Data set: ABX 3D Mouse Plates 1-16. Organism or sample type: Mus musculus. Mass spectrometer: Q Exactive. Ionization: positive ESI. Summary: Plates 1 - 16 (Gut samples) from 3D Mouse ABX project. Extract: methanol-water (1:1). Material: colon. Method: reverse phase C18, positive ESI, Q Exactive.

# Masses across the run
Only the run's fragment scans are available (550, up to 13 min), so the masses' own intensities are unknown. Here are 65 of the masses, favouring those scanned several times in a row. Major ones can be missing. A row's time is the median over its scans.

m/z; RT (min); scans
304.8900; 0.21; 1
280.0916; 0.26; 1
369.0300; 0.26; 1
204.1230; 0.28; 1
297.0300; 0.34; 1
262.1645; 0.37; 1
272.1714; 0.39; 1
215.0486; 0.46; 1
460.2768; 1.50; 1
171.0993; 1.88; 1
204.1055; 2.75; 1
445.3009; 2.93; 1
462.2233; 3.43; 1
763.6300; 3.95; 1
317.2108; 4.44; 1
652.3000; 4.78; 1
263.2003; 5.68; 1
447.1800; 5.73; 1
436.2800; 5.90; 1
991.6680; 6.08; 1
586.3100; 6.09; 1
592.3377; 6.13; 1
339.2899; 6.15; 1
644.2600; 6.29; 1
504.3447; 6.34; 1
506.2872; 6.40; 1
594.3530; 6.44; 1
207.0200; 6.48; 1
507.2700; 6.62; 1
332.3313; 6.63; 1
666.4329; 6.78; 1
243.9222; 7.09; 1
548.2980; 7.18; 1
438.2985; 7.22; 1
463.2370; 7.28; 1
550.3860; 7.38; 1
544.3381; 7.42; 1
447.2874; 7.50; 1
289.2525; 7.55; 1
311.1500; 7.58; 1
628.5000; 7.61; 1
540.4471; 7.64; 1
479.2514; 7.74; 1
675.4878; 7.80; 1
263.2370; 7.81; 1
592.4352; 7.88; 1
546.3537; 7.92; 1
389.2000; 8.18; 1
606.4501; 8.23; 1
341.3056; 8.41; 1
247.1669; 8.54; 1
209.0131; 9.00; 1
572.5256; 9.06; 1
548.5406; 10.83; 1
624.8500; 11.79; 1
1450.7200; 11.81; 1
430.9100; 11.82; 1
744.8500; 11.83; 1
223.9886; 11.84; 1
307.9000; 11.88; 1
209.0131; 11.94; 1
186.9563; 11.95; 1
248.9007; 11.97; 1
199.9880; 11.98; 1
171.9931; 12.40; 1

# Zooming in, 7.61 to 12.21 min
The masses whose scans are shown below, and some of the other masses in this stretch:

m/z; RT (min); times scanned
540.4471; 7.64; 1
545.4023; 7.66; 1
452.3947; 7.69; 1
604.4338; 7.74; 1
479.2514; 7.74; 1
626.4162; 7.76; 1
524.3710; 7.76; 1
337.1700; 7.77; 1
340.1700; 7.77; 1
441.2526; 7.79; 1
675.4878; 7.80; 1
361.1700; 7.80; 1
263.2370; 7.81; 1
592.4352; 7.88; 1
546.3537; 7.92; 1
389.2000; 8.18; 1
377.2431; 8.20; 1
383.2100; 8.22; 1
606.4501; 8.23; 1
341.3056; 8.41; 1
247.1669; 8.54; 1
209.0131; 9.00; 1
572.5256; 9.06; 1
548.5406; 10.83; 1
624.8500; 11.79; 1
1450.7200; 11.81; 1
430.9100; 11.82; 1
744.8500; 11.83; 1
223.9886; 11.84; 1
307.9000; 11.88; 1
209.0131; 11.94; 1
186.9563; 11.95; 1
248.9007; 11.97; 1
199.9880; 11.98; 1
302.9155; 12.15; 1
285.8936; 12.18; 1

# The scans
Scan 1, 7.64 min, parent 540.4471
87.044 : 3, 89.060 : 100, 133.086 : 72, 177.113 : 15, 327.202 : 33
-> Tentatively CCCCCCCCCCCCCCOCCOCCOCCOCCOCCOCCOCCO or a related isomer (C28H58O8, [M+NH4]+). Estimated probability 0.61. Class: Organooxygen compounds.
Peak formulas, by exact mass: m/z 327.202 C14H31O8+

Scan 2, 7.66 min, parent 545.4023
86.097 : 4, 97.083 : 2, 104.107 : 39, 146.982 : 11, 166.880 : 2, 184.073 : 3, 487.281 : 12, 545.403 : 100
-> Appears at about the same time as scan 1, and together they fit one molecule, C28H58O8, as [M+NH4]+ there and [M+Na]+ here. Going by this scan only: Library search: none. No confident formula. Fragments with one fitting formula: 104.107 C5H14NO+, 86.097 C5H12N+. Commonly read as 104.107 (choline), though other structures fit.

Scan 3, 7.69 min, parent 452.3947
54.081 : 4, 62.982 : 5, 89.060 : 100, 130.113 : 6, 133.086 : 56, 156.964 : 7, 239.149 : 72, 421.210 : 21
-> [M+NH4]+ of C24H50O6; probably CCCCCCCCCCCCCCOCCOCCOCCOCCOCCO or a near isomer. Estimated probability 0.73.
Peak formulas, by exact mass: m/z 239.149 C10H23O6+

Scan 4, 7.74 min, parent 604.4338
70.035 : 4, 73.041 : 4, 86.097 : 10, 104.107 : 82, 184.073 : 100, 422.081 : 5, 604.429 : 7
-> Fragments are those of a lysophosphatidylcholine. Mass fits LPC 24:2, C32H62NO7P, as [M+H]+.
Peak formulas, by exact mass: m/z 86.097 C5H12N+; m/z 104.107 C5H14NO+; m/z 184.073 C5H15NO4P+; m/z 604.429 C32H63NO7P+ precursor

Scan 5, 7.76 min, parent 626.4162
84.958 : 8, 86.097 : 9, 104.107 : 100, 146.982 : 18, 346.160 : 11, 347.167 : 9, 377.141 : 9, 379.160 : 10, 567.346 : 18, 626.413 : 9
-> Elutes with scan 4, and together they fit one molecule, C32H62NO7P, as [M+H]+ there and [M+Na]+ here. The ion is then C32H62NNaO7P+.
Peak formulas, by exact mass: m/z 86.097 C5H12N+; m/z 104.107 C5H14NO+; m/z 146.982 C2H5NaO4P+; m/z 626.413 C32H62NNaO7P+ precursor

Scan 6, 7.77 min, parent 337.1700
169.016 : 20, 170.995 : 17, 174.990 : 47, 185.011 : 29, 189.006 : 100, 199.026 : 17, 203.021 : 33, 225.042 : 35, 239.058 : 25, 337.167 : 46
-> Likely nickel adduct ion: NiC15H35O2S+. Estimated probability 0.66.

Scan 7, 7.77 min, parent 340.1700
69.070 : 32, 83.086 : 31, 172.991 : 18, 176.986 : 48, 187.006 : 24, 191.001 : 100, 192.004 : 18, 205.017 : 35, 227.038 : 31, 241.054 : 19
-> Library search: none. No confident formula. Fragments with one fitting formula: 83.086 C6H11+, 69.070 C5H9+.

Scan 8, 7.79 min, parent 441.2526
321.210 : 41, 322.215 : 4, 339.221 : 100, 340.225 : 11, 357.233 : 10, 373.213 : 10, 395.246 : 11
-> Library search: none. Formula candidates: C20H43O6P2+ 0.64. If right, neutral C20H42O6P2, [M+H]+. Under C20H43O6P2+: fragments: 395.246 C19H41O4P2+, 357.233 C16H39O4P2+, 339.221 C16H37O3P2+. Mass differences fit CH2O2 to 395.246.

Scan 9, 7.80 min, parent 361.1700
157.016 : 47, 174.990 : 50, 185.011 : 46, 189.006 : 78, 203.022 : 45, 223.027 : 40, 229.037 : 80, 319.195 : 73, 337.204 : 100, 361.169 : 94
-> Likely calcium adduct ion: CaC16H32NO3Cl+. Estimated probability 0.58.

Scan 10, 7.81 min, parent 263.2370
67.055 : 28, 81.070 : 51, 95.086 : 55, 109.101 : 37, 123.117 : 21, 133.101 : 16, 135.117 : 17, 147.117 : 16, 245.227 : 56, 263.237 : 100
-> Composition C18H31O+; not identified further. Estimated probability 1.00.
Peak formulas, by exact mass: m/z 67.055 C5H7+; m/z 81.070 C6H9+; m/z 95.086 C7H11+; m/z 109.101 C8H13+; m/z 123.117 C9H15+; m/z 133.101 C10H13+; m/z 135.117 C10H15+; m/z 147.117 C11H15+; m/z 245.227 C18H29+ (loss of H2O); m/z 263.237 C18H31O+ precursor

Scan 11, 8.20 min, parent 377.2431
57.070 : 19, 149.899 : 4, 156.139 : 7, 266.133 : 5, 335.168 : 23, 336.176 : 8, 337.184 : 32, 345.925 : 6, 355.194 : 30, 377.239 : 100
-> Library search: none. No confident formula. Fragments with one fitting formula: 156.139 C9H18NO+, 57.070 C4H9+.

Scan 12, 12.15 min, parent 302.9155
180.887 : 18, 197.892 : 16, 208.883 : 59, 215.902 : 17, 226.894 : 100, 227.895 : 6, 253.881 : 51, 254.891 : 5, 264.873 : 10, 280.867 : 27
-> Reads as inorganic or metal-containing ion. Estimated probability 0.80.

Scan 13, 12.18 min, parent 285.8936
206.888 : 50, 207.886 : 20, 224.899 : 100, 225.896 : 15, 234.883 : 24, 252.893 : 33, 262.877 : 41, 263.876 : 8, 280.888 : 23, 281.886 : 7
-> Reads as inorganic or metal-containing ion. Estimated probability 0.80.

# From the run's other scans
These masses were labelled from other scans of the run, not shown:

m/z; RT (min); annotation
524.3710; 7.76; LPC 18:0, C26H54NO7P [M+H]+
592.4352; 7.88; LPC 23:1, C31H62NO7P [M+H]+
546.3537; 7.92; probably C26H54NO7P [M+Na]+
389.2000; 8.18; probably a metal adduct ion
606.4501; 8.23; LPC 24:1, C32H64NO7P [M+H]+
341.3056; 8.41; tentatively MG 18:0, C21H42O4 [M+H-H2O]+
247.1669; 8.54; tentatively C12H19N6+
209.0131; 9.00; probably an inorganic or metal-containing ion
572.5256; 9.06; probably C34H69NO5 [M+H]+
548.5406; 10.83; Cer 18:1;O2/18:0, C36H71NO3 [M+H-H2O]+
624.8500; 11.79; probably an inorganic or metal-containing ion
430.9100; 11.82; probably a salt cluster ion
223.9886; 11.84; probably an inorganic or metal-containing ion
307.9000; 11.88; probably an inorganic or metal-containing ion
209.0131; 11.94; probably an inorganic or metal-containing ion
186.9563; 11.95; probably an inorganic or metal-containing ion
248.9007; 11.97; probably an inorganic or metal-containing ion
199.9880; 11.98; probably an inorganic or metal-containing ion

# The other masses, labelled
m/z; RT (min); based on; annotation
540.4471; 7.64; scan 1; tentatively CCCCCCCCCCCCCCOCCOCCOCCOCCOCCOCCOCCO or an isomer, C28H58O8 [M+NH4]+, usually a lab contaminant
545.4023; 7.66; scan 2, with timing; probably [M+Na]+ of the molecule that gives 540.4471 (tentatively CCCCCCCCCCCCCCOCCOCCOCCOCCOCCOCCOCCO or an isomer), usually a lab contaminant
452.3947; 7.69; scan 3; likely CCCCCCCCCCCCCCOCCOCCOCCOCCOCCO or an isomer, C24H50O6 [M+NH4]+, usually a lab contaminant
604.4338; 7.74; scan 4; LPC 24:2, C32H62NO7P [M+H]+
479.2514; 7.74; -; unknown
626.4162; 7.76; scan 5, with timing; probably [M+Na]+ of the molecule that gives 604.4338 (LPC 24:2)
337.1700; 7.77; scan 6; probably a nickel adduct ion
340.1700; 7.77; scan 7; unknown
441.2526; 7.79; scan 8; unknown
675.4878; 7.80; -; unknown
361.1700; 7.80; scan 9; probably a calcium adduct ion
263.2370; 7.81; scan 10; C18H31O+
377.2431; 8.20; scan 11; unknown
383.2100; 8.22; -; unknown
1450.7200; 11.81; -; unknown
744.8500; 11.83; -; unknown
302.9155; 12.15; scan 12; probably an inorganic or metal-containing ion
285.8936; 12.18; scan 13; probably an inorganic or metal-containing ion

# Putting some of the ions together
- At 7.64 min, 2 masses probably come from one molecule, tentatively CCCCCCCCCCCCCCOCCOCCOCCOCCOCCOCCOCCO or an isomer (C28H58O8), usually a lab contaminant: 540.4471 [M+NH4]+ and 545.4023 [M+Na]+.
- At 7.74 min, 2 masses probably come from one molecule, LPC 24:2 (C32H62NO7P): 604.4338 [M+H]+ and 626.4162 [M+Na]+.